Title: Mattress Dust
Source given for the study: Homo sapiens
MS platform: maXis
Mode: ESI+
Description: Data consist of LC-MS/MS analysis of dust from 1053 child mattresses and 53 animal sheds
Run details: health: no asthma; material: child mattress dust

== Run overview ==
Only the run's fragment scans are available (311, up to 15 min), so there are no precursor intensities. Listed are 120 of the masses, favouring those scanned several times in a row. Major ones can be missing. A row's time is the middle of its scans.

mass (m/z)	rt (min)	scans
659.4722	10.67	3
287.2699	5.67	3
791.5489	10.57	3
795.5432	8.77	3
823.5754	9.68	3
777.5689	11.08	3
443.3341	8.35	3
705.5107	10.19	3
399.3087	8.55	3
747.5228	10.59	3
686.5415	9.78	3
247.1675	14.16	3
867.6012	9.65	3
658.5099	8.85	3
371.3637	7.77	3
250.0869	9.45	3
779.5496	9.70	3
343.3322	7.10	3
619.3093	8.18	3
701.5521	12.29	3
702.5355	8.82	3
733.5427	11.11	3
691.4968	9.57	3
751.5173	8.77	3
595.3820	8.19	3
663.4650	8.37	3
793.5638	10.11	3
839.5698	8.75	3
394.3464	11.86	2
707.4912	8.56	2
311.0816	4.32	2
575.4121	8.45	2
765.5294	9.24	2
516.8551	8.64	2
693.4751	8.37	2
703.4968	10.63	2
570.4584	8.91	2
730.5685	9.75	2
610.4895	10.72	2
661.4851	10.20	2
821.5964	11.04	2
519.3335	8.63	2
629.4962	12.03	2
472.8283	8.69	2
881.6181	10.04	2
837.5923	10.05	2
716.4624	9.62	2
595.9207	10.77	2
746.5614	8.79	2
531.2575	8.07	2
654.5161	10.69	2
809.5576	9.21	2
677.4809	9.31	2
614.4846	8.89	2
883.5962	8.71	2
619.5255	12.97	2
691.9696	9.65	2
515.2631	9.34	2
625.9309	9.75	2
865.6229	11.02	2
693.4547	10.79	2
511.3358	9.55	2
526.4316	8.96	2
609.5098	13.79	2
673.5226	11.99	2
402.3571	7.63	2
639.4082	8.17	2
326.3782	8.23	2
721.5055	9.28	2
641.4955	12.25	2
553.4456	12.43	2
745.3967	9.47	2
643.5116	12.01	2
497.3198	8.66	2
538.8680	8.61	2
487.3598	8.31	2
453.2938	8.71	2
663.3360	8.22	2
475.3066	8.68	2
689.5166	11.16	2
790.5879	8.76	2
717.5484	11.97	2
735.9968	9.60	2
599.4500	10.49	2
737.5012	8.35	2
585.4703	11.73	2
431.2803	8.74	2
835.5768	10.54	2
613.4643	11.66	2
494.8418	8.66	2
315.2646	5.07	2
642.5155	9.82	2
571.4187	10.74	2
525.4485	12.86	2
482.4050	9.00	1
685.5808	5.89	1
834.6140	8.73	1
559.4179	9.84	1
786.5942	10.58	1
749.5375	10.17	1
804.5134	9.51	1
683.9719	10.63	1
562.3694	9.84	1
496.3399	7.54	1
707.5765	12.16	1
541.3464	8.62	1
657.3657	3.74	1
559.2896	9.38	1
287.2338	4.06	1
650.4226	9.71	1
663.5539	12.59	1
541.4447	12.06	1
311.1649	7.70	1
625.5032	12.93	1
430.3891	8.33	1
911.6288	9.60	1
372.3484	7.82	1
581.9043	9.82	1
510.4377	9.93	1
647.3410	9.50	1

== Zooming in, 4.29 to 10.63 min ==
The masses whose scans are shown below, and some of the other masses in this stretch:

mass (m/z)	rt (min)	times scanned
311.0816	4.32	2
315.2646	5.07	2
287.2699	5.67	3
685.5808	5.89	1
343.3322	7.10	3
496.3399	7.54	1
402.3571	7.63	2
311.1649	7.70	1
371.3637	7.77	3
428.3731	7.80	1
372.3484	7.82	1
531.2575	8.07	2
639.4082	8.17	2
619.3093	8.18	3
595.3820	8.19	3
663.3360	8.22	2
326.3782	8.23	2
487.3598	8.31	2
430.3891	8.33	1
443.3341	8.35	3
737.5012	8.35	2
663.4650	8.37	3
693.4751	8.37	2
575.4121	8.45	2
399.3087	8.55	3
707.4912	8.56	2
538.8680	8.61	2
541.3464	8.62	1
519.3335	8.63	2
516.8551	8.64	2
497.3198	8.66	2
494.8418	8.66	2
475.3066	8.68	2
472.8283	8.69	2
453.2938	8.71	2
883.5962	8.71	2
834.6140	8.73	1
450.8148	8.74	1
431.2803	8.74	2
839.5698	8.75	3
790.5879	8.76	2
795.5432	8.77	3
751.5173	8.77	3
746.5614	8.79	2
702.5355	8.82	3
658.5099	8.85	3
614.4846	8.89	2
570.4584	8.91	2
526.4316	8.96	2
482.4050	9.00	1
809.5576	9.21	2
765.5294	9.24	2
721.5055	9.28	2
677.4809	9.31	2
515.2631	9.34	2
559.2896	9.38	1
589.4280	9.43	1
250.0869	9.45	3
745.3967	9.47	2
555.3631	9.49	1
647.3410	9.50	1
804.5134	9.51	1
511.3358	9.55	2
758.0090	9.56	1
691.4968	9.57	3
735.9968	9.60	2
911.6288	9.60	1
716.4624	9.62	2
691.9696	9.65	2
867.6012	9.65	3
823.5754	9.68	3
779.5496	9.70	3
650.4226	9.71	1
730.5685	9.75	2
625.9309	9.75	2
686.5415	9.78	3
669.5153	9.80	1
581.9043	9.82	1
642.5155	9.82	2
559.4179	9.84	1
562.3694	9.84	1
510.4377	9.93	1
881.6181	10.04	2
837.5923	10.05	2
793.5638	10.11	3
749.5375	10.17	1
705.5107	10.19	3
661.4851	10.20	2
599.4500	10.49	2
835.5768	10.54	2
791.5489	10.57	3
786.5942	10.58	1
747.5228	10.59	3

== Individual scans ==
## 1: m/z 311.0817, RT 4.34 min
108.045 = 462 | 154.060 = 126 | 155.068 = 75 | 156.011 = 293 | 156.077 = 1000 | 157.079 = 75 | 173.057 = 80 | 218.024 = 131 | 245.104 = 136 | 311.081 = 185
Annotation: Likely Sulfadimethoxine, COc1cc(NS(=O)(=O)c2ccc(N)cc2)nc(OC)n1 (C12H14N4O4S, [M+H]+).
Fragment ions: 108.045: C6H6NO+; 154.060: C6H8N3O2+; 156.011: C6H6NO2S+; 156.077: C6H10N3O2+; 173.057: C6H9N2O4+; 218.024: C6H8N3O4S+ (C6H7N lost); 245.104: C12H13N4O2+ (H2O2S lost); 311.081: C12H15N4O4S+ precursor
Structure candidates for C12H14N4O4S [M+H]+, most likely first: 0.78 Sulfadimethoxine, COc1cc(NS(=O)(=O)c2ccc(N)cc2)nc(OC)n1; 0.09 sulphamoprine, COc1cc(OC)nc(NS(=O)(=O)c2ccc(N)cc2)n1; 0.05 Sulfadoxine, COc1ncnc(NS(=O)(=O)c2ccc(N)cc2)c1OC; 0.08 not listed

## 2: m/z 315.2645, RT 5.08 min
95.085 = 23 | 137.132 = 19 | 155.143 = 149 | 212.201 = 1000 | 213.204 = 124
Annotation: Tentatively 2-[3-(decanoylamino)propyl-dimethylazaniumyl]acetate, CCCCCCCCCC(=O)NCCC[N+](C)(C)CC(=O)[O-] (C17H34N2O3, [M+H]+).
Fragment ions: 155.143: C10H19O+; 212.201: C13H26NO+
Structure candidates for C17H34N2O3 [M+H]+, most likely first: 0.54 2-[3-(decanoylamino)propyl-dimethylazaniumyl]acetate, CCCCCCCCCC(=O)NCCC[N+](C)(C)CC(=O)[O-]; 0.46 not listed

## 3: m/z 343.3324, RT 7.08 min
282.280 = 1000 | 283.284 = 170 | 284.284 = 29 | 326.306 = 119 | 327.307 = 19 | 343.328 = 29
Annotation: C20H43N2O2+; most likely C20H42N2O2 as [M+H]+. No structure assigned.
Fragment ions: 282.280: C18H36NO+ (C2H7NO lost); 326.306: C20H40NO2+ (NH3 lost); 343.328: C20H43N2O2+ precursor

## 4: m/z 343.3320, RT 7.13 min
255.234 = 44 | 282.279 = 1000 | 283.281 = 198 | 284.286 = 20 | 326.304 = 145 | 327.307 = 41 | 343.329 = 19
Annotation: C20H43N2O2+; most likely C20H42N2O2 as [M+H]+. No structure assigned.
Fragment ions: 255.234: C16H31O2+ (C4H12N2 lost); 282.279: C18H36NO+ (C2H7NO lost); 326.304: C20H40NO2+ (NH3 lost); 343.329: C20H43N2O2+ precursor

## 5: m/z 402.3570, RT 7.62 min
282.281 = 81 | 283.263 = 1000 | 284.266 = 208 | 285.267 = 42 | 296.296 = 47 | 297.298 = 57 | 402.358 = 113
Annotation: Tentatively 2-hexadecanoyloxyethyl-bis(2-hydroxyethyl)-methylazanium, CCCCCCCCCCCCCCCC(=O)OCC[N+](C)(CCO)CCO or a related isomer (C23H48NO4, [M]+).
Fragment ions: 282.281: C18H36NO+; 283.263: C18H35O2+; 296.296: C19H38NO+; 402.358: C23H48NO4+ precursor

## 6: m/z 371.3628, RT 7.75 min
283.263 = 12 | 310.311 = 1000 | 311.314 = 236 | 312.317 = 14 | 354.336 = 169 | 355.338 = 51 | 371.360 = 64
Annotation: C22H47N2O2+; most likely C22H46N2O2 as [M+H]+. No structure assigned.
Fragment ions: 310.311: C20H40NO+ (C2H7NO lost); 354.336: C22H44NO2+ (NH3 lost); 371.360: C22H47N2O2+ precursor

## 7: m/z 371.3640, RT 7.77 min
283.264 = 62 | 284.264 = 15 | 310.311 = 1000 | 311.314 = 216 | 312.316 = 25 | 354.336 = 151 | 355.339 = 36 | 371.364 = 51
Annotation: C22H47N2O2+; most likely C22H46N2O2 as [M+H]+. No structure assigned.
Fragment ions: 283.264: C18H35O2+ (C4H12N2 lost); 310.311: C20H40NO+ (C2H7NO lost); 354.336: C22H44NO2+ (NH3 lost); 371.364: C22H47N2O2+ precursor

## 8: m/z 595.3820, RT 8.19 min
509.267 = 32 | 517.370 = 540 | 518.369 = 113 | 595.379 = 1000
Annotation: Ion formula probably C33H55O9+. This scan alone may not settle the call.

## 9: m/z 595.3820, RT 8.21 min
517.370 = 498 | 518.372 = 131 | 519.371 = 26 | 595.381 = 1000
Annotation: Ion formula probably C33H55O9+. This scan alone may not settle the call.

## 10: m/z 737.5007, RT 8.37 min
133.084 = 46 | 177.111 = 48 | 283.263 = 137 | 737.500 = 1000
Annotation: Ion formula probably C36H74NaO13+.
Fragment ions: 283.263: C18H35O2+; 737.500: C36H74NaO13+ precursor
Structure candidates for C36H74O13 [M+Na]+, most likely first: 0.43 CCCCCCCCCCCCOCCOCCOCCOCCOCCOCCOCCOCCOCCOCCOCCOCCO; 0.57 not listed

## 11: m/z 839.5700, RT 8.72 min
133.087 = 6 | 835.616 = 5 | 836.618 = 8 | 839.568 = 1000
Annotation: Ion formula probably C41H84NaO15+. This scan alone may not settle the call.

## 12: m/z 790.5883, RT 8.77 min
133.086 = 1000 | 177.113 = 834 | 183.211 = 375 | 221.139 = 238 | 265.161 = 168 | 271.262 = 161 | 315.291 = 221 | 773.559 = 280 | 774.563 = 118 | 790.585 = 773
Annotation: Ion formula probably C39H84NO14+.
Fragment ions: 183.211: C13H27+; 221.139: C10H21O5+; 271.262: C17H35O2+; 315.291: C19H39O3+; 773.559: C39H81O14+ (NH3 lost); 790.585: C39H84NO14+ precursor
Structure candidates for C39H80O14 [M+NH4]+, most likely first: 0.22 CCCCCCCCCCCCCOCCOCCOCCOCCOCCOCCOCCOCCOCCOCCOCCOCCOCCO; 0.04 CC(C)CCCCCCCCCCOCCOCCOCCOCCOCCOCCOCCOCCOCCOCCOCCOCCOCCO; 0.74 not listed

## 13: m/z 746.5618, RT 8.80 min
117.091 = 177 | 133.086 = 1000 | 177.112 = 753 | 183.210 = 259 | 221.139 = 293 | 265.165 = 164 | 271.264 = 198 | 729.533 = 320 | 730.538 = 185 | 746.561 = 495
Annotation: Ion formula probably C37H80NO13+.
Fragment ions: 117.091: C6H13O2+; 183.210: C13H27+; 221.139: C10H21O5+; 265.165: C12H25O6+; 271.264: C17H35O2+; 729.533: C37H77O13+ (NH3 lost); 730.538: C36H76NO13+ (CH4 lost); 746.561: C37H80NO13+ precursor
Structure candidates for C37H76O13 [M+NH4]+, most likely first: 0.28 CCCCCCCCCCCCCOCCOCCOCCOCCOCCOCCOCCOCCOCCOCCOCCOCCO; 0.04 CC(C)CCCCCCCCCCOCCOCCOCCOCCOCCOCCOCCOCCOCCOCCOCCOCCO; 0.03 CCCCCCC(CCCCC)COCCOCCOCCOCCOCCOCCOCCOCCOCCOCCOCCOCCO; 0.65 not listed

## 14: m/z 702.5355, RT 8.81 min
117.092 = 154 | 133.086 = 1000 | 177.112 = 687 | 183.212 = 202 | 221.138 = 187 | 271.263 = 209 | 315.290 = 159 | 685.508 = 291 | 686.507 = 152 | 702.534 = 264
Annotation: C35H76NO12+; most likely C35H72O12 as [M+NH4]+. No structure assigned. Likely class: Organooxygen compounds.
Fragment ions: 117.092: C6H13O2+; 183.212: C13H27+; 221.138: C10H21O5+; 271.263: C17H35O2+; 315.290: C19H39O3+; 685.508: C35H73O12+ (NH3 lost); 686.507: C34H72NO12+ (CH4 lost); 702.534: C35H76NO12+ precursor
Structure candidates for C35H72O12 [M+NH4]+, most likely first: 0.32 CCCCCCCCCCCCCOCCOCCOCCOCCOCCOCCOCCOCCOCCOCCOCCO; 0.04 CC(C)CCCCCCCCCCOCCOCCOCCOCCOCCOCCOCCOCCOCCOCCOCCO; 0.64 not listed

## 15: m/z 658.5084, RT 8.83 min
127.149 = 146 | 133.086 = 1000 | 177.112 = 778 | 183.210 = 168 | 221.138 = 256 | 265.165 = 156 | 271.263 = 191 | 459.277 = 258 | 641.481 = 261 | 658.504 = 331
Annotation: Tentatively C13-Alcohol-10-ethoxylate, CCCCCCCCCCCCCOCCOCCOCCOCCOCCOCCOCCOCCOCCOCCO or a related isomer (C33H68O11, [M+NH4]+). Likely class: Organooxygen compounds. This scan alone may not settle the call.
Fragment ions: 127.149: C9H19+; 183.210: C13H27+; 221.138: C10H21O5+; 265.165: C12H25O6+; 271.263: C17H35O2+; 459.277: C20H43O11+; 641.481: C33H69O11+ (NH3 lost); 658.504: C33H72NO11+ precursor
Structure candidates for C33H68O11 [M+NH4]+, most likely first: 0.37 C13-Alcohol-10-ethoxylate, CCCCCCCCCCCCCOCCOCCOCCOCCOCCOCCOCCOCCOCCOCCO; 0.04 CC(C)CCCCCCCCCCOCCOCCOCCOCCOCCOCCOCCOCCOCCOCCO; 0.59 not listed

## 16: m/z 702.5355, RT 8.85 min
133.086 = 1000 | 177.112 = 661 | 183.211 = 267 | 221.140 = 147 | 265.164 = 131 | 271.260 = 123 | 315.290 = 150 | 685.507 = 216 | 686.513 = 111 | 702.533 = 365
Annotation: C35H76NO12+; most likely C35H72O12 as [M+NH4]+. No structure assigned. Likely class: Organooxygen compounds.
Fragment ions: 183.211: C13H27+; 221.140: C10H21O5+; 265.164: C12H25O6+; 271.260: C17H35O2+; 315.290: C19H39O3+; 685.507: C35H73O12+ (NH3 lost); 686.513: C34H72NO12+ (CH4 lost); 702.533: C35H76NO12+ precursor
Structure candidates for C35H72O12 [M+NH4]+, most likely first: 0.32 CCCCCCCCCCCCCOCCOCCOCCOCCOCCOCCOCCOCCOCCOCCOCCO; 0.04 CC(C)CCCCCCCCCCOCCOCCOCCOCCOCCOCCOCCOCCOCCOCCOCCO; 0.64 not listed

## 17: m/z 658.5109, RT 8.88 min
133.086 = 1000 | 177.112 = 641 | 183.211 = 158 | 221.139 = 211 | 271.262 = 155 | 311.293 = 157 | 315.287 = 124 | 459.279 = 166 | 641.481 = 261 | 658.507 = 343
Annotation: Tentatively C13-Alcohol-10-ethoxylate, CCCCCCCCCCCCCOCCOCCOCCOCCOCCOCCOCCOCCOCCOCCO or a related isomer (C33H68O11, [M+NH4]+). Likely class: Organooxygen compounds.
Fragment ions: 183.211: C13H27+; 221.139: C10H21O5+; 271.262: C17H35O2+; 311.293: C20H39O2+; 315.287: C19H39O3+; 459.279: C20H43O11+; 641.481: C33H69O11+ (NH3 lost); 658.507: C33H72NO11+ precursor
Structure candidates for C33H68O11 [M+NH4]+, most likely first: 0.41 C13-Alcohol-10-ethoxylate, CCCCCCCCCCCCCOCCOCCOCCOCCOCCOCCOCCOCCOCCOCCO; 0.04 CC(C)CCCCCCCCCCOCCOCCOCCOCCOCCOCCOCCOCCOCCOCCO; 0.55 not listed

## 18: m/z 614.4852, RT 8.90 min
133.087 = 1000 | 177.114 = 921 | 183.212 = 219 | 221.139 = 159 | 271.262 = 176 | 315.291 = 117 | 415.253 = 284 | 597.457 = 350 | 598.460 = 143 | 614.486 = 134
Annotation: Tentatively CCCCCCCCCCCCCOCCOCCOCCOCCOCCOCCOCCOCCOCCO or a related isomer (C31H64O10, [M+NH4]+).
Fragment ions: 183.212: C13H27+; 221.139: C10H21O5+; 271.262: C17H35O2+; 315.291: C19H39O3+; 415.253: C18H39O10+; 597.457: C31H65O10+ (NH3 lost); 614.486: C31H68NO10+ precursor
Structure candidates for C31H64O10 [M+NH4]+, most likely first: 0.37 CCCCCCCCCCCCCOCCOCCOCCOCCOCCOCCOCCOCCOCCO; 0.06 CC(C)CCCCCCCCCCOCCOCCOCCOCCOCCOCCOCCOCCOCCO; 0.04 CCCCCCCCCCC(C)COCCOCCOCCOCCOCCOCCOCCOCCOCCO; 0.53 not listed

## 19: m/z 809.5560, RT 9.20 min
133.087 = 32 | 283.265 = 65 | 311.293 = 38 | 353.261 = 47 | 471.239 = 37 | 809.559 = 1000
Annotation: C40H82NaO14+; most likely C40H82O14 as [M+Na]+. No structure assigned. This ion alone may not settle the call.
Fragment ions: 283.265: C18H35O2+; 311.293: C20H39O2+; 471.239: C20H39O12+; 809.559: C40H82NaO14+ precursor

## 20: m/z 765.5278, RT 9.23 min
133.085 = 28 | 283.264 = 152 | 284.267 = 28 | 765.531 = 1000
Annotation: Ion formula probably C38H78NaO13+. This ion alone may not settle the call.
Fragment ions: 283.264: C18H35O2+; 765.531: C38H78NaO13+ precursor

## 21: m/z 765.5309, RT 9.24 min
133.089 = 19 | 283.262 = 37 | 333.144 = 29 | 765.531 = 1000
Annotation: Ion formula probably C38H78NaO13+. This ion alone may not settle the call.
Fragment ions: 283.262: C18H35O2+; 765.531: C38H78NaO13+ precursor

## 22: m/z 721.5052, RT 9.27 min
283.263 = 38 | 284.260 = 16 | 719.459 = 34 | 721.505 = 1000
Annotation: Ion formula probably C36H74NaO12+. This ion alone may not settle the call.

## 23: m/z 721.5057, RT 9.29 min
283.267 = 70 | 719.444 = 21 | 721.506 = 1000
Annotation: Ion formula probably C36H74NaO12+. This ion alone may not settle the call.

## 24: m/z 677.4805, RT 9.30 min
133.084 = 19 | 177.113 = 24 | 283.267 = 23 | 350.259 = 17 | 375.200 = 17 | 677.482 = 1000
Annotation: Tentatively CCCCCCCCCCCCCCOCCOCCOCCOCCOCCOCCOCCOCCOCCOCCO or a related isomer (C34H70O11, [M+Na]+). Likely class: Organooxygen compounds. This ion alone may not settle the call.
Fragment ions: 375.200: C16H32NaO8+; 677.482: C34H70NaO11+ precursor

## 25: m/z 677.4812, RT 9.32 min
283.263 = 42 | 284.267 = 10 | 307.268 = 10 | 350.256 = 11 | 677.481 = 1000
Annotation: Tentatively CCCCCCCCCCCCCCOCCOCCOCCOCCOCCOCCOCCOCCOCCOCCO or a related isomer (C34H70O11, [M+Na]+). This ion alone may not settle the call.
Fragment ions: 283.263: C18H35O2+; 677.481: C34H70NaO11+ precursor

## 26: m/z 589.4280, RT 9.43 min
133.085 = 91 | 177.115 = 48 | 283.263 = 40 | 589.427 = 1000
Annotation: Ion formula probably C32H61O9+. This scan alone may not settle the call.
Fragment ions: 283.263: C18H35O2+; 589.427: C32H61O9+ precursor
Structure candidates for C32H60O9 [M+H]+, most likely first: 0.16 C=C(C)C(=O)OCCOCCOCCOCCOCCOCCOC(=O)CCCCCCCCCCCCCCC; 0.84 not listed

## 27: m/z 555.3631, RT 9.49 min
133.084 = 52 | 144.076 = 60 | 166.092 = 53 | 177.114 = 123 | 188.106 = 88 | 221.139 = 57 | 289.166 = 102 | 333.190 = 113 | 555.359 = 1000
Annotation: Ion formula probably C32H52NaO6+. This scan alone may not settle the call.
Fragment ions: 289.166: C14H25O6+; 555.359: C32H52NaO6+ precursor

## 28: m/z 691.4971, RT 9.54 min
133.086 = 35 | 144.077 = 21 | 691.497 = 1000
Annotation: C35H72NaO11+; most likely C35H72O11 as [M+Na]+. No structure assigned. This ion alone may not settle the call.

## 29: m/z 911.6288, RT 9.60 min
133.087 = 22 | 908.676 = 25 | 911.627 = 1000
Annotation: Ion formula C45H92NaO16+; adduct and structure open. This ion alone may not settle the call.

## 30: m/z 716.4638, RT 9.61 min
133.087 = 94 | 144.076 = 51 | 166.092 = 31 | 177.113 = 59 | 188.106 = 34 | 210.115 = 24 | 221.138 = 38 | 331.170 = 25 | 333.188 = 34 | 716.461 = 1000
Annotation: Ion formula probably C34H70NO12S+. This scan alone may not settle the call.
Fragment ions: 188.106: C12H14NO+; 210.115: C8H20NO3S+; 221.138: C10H21O5+; 716.461: C34H70NO12S+ precursor

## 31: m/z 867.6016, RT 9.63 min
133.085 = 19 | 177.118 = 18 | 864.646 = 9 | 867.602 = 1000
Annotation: Ion formula probably C43H88NaO15+. This scan alone may not settle the call.

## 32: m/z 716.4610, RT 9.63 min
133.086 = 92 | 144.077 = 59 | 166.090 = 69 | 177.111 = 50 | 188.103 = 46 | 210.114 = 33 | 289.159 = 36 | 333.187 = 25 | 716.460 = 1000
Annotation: Ion formula probably C34H70NO12S+. This scan alone may not settle the call.
Fragment ions: 166.090: C6H16NO2S+; 716.460: C34H70NO12S+ precursor

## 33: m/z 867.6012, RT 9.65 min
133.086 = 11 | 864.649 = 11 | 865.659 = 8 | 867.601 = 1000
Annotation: Ion formula probably C43H88NaO15+. This scan alone may not settle the call.

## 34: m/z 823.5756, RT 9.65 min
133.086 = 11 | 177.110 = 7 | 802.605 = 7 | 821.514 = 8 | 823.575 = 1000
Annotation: C41H84NaO14+; most likely C41H84O14 as [M+Na]+. No structure assigned. This ion alone may not settle the call.

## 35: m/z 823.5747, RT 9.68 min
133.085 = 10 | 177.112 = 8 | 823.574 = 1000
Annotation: Ion formula probably C41H84NaO14+.
Structure candidates for C41H84O14 [M+Na]+, most likely first: 0.42 CCCCCCCCCCCCCCCOCCOCCOCCOCCOCCOCCOCCOCCOCCOCCOCCOCCOCCO; 0.58 not listed

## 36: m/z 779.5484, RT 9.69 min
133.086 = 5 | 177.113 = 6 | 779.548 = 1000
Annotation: Tentatively CCCCCCCCCCCCCCCOCCOCCOCCOCCOCCOCCOCCOCCOCCOCCOCCOCCO or a related isomer (C39H80O13, [M+Na]+). Likely class: Organooxygen compounds. This ion alone may not settle the call.

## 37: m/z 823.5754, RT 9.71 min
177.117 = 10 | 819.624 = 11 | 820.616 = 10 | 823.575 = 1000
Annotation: Ion formula probably C41H84NaO14+. This ion alone may not settle the call.

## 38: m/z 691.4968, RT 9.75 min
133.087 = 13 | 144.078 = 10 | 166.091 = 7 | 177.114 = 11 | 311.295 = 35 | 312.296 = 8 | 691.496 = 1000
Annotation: C35H72NaO11+; most likely C35H72O11 as [M+Na]+. No structure assigned. This scan alone may not settle the call.
Fragment ions: 311.295: C20H39O2+; 691.496: C35H72NaO11+ precursor
Structure candidates for C35H72O11 [M+Na]+, most likely first: 0.32 CCCCCCCCCCCCCCCOCCOCCOCCOCCOCCOCCOCCOCCOCCOCCO; 0.06 CCCCCCCCCCCCCOCCOCCOCCOCCOCCOCCOCCOCCOCCOCCOCC; 0.03 CCCCCCCCCCCCOCC(C)OCC(C)OCC(C)OCCOCCOCCOCCOCCOCCOCCO; 0.59 not listed

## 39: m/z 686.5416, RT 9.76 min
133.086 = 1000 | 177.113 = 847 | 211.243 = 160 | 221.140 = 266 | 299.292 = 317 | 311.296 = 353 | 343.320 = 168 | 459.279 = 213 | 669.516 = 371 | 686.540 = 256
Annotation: C35H76NO11+; most likely C35H72O11 as [M+NH4]+. No structure assigned. This scan alone may not settle the call.
Fragment ions: 211.243: C15H31+; 221.140: C10H21O5+; 299.292: C19H39O2+; 311.296: C20H39O2+; 343.320: C21H43O3+; 459.279: C20H43O11+; 669.516: C35H73O11+ (NH3 lost); 686.540: C35H76NO11+ precursor
Structure candidates for C35H72O11 [M+NH4]+, most likely first: 0.33 CCCCCCCCCCCCCCCOCCOCCOCCOCCOCCOCCOCCOCCOCCOCCO; 0.67 not listed

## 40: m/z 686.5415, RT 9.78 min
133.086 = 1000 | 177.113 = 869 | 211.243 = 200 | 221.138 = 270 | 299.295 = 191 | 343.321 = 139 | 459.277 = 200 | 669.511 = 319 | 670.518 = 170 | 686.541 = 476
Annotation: C35H76NO11+; most likely C35H72O11 as [M+NH4]+. No structure assigned. This scan alone may not settle the call.
Fragment ions: 211.243: C15H31+; 221.138: C10H21O5+; 299.295: C19H39O2+; 343.321: C21H43O3+; 459.277: C20H43O11+; 669.511: C35H73O11+ (NH3 lost); 686.541: C35H76NO11+ precursor
Structure candidates for C35H72O11 [M+NH4]+, most likely first: 0.33 CCCCCCCCCCCCCCCOCCOCCOCCOCCOCCOCCOCCOCCOCCOCCO; 0.67 not listed

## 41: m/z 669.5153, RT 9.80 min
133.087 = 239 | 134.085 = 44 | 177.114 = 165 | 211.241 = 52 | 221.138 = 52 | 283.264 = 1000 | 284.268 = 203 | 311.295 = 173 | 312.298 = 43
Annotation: Appears at about the same time as scan 39, and the two masses fit one molecule, C35H72O11, as [M+NH4]+ there and [M+H]+ here. That would make the ion C35H73O11+.
Fragment ions: 211.241: C15H31+; 221.138: C10H21O5+; 283.264: C18H35O2+; 311.295: C20H39O2+

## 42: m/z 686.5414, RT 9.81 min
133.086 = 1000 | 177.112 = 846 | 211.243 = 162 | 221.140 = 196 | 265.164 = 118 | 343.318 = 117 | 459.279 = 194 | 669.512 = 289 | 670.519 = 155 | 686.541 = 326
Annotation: C35H76NO11+; most likely C35H72O11 as [M+NH4]+. No structure assigned. This scan alone may not settle the call.
Fragment ions: 211.243: C15H31+; 221.140: C10H21O5+; 265.164: C12H25O6+; 343.318: C21H43O3+; 459.279: C20H43O11+; 669.512: C35H73O11+ (NH3 lost); 686.541: C35H76NO11+ precursor
Structure candidates for C35H72O11 [M+NH4]+, most likely first: 0.33 CCCCCCCCCCCCCCCOCCOCCOCCOCCOCCOCCOCCOCCOCCOCCO; 0.67 not listed

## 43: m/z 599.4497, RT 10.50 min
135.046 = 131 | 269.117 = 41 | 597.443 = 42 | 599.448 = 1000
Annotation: C32H64NaO8+; most likely C32H64O8 as [M+Na]+. No structure assigned. This ion alone may not settle the call.
Fragment ions: 135.046: C8H7O2+

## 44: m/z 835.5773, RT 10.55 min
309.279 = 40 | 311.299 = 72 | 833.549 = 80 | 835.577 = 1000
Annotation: Ion formula probably C42H84NaO14+. This scan alone may not settle the call.

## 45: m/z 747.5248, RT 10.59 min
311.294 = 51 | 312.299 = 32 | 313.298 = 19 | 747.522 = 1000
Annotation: C38H76NaO12+; most likely C38H76O12 as [M+Na]+. No structure assigned.
Fragment ions: 311.294: C20H39O2+; 747.522: C38H76NaO12+ precursor
Structure candidates for C38H76O12 [M+Na]+, most likely first: 0.41 CCCCCCCCCCCCCCCCCC(=O)OCCOCCOCCOCCOCCOCCOCCOCCOCCOCCO; 0.59 not listed

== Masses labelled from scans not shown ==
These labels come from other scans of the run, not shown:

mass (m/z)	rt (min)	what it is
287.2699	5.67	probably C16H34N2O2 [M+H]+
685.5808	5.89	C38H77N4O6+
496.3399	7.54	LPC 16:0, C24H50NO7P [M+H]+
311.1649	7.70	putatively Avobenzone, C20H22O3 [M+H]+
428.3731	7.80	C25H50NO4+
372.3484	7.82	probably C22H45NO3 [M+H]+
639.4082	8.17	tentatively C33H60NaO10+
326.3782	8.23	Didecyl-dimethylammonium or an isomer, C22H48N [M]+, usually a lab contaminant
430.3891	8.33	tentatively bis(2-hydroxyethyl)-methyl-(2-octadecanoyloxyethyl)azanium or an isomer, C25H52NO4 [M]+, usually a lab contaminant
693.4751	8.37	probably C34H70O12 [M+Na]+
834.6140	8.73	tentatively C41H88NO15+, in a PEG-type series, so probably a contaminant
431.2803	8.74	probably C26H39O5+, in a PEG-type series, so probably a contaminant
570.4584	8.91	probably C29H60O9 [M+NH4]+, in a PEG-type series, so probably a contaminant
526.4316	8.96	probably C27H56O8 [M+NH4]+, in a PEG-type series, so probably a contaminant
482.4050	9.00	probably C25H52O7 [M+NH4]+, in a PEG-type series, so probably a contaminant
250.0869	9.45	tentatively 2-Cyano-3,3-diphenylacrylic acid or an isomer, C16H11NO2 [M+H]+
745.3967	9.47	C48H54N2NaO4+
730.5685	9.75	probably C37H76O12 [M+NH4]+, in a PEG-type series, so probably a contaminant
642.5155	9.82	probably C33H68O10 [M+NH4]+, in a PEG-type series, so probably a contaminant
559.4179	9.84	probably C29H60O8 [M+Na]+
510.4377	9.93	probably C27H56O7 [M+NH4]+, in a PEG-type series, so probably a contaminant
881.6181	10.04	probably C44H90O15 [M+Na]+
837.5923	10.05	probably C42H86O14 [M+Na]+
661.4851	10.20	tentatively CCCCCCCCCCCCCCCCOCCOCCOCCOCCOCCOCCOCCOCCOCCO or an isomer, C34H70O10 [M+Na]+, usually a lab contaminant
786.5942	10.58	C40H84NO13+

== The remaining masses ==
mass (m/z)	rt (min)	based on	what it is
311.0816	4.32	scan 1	likely Sulfadimethoxine, C12H14N4O4S [M+H]+, often an added standard
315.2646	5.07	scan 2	tentatively 2-[3-(decanoylamino)propyl-dimethylazaniumyl]acetate, C17H34N2O3 [M+H]+, usually a lab contaminant
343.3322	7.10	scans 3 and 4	probably C20H42N2O2 [M+H]+
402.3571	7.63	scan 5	tentatively 2-hexadecanoyloxyethyl-bis(2-hydroxyethyl)-methylazanium or an isomer, C23H48NO4 [M]+, usually a lab contaminant
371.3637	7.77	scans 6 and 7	probably C22H46N2O2 [M+H]+
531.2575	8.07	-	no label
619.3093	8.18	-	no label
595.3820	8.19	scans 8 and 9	tentatively C33H55O9+
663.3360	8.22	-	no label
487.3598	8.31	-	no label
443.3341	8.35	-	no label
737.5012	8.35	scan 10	tentatively C36H74NaO13+
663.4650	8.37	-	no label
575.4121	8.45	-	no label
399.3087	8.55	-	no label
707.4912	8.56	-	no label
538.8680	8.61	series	probably an ethoxylated polymer, in a series 44.026 Da apart in neutral mass
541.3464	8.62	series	probably an ethoxylated polymer, in a series 44.026 Da apart in neutral mass
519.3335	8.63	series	probably an ethoxylated polymer, in a series 44.026 Da apart in neutral mass
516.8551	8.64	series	probably an ethoxylated polymer, in a series 44.026 Da apart in neutral mass
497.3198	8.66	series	probably an ethoxylated polymer, in a series 44.026 Da apart in neutral mass
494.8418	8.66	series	probably an ethoxylated polymer, in a series 44.026 Da apart in neutral mass
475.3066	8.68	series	probably an ethoxylated polymer, in a series 44.026 Da apart in neutral mass
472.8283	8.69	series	probably an ethoxylated polymer, in a series 44.026 Da apart in neutral mass
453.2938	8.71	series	probably an ethoxylated polymer, in a series 44.026 Da apart in neutral mass
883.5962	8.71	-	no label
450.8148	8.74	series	probably an ethoxylated polymer, in a series 44.026 Da apart in neutral mass
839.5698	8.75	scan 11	tentatively C41H84NaO15+
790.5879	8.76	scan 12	tentatively C39H84NO14+, in a PEG-type series, so probably a contaminant
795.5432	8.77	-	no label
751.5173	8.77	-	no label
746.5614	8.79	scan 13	tentatively C37H80NO13+, in a PEG-type series, so probably a contaminant
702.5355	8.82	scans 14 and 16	probably C35H72O12 [M+NH4]+, in a PEG-type series, so probably a contaminant
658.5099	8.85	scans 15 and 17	tentatively C13-Alcohol-10-ethoxylate or an isomer, C33H68O11 [M+NH4]+, usually a lab contaminant
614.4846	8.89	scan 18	tentatively CCCCCCCCCCCCCOCCOCCOCCOCCOCCOCCOCCOCCOCCO or an isomer, C31H64O10 [M+NH4]+, usually a lab contaminant
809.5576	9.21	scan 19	probably C40H82O14 [M+Na]+
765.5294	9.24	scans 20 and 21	tentatively C38H78NaO13+
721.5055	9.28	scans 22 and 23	tentatively C36H74NaO12+
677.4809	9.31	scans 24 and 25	tentatively CCCCCCCCCCCCCCOCCOCCOCCOCCOCCOCCOCCOCCOCCOCCO or an isomer, C34H70O11 [M+Na]+, usually a lab contaminant
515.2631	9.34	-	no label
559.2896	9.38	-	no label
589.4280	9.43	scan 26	tentatively C32H61O9+
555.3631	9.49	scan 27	tentatively C32H52NaO6+, in a PEG-type series, so probably a contaminant
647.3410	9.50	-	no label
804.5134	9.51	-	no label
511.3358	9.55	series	probably an ethoxylated polymer, in a series 44.026 Da apart in neutral mass
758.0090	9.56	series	probably an ethoxylated polymer, in a series 44.026 Da apart in neutral mass
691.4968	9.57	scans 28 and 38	probably C35H72O11 [M+Na]+
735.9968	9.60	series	probably an ethoxylated polymer, in a series 44.026 Da apart in neutral mass
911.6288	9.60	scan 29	probably C45H92NaO16+
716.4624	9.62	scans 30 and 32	tentatively C34H70NO12S+
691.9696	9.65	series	probably an ethoxylated polymer, in a series 44.026 Da apart in neutral mass
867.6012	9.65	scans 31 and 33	tentatively C43H88NaO15+
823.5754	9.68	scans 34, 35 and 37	probably C41H84O14 [M+Na]+
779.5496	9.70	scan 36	tentatively CCCCCCCCCCCCCCCOCCOCCOCCOCCOCCOCCOCCOCCOCCOCCOCCOCCO or an isomer, C39H80O13 [M+Na]+, usually a lab contaminant
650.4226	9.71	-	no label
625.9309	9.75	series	probably an ethoxylated polymer, in a series 44.026 Da apart in neutral mass
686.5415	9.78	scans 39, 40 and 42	probably C35H72O11 [M+NH4]+, in a PEG-type series, so probably a contaminant
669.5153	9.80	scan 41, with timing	probably [M+H]+ of the molecule that gives 686.5415 (C35H72O11), in a PEG-type series, so probably a contaminant
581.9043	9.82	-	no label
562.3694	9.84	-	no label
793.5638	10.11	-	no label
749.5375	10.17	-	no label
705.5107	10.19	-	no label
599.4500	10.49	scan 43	probably C32H64O8 [M+Na]+
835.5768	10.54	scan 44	tentatively C42H84NaO14+, in a PEG-type series, so probably a contaminant
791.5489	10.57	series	probably an ethoxylated polymer, in a series 44.026 Da apart in neutral mass
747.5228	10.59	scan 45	probably C38H76O12 [M+Na]+, in a PEG-type series, so probably a contaminant

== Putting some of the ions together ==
- At 9.78 min, 2 masses probably come from one molecule, C35H72O11, in a PEG-type series, so probably a contaminant: 686.5415 [M+NH4]+ and 669.5153 [M+H]+.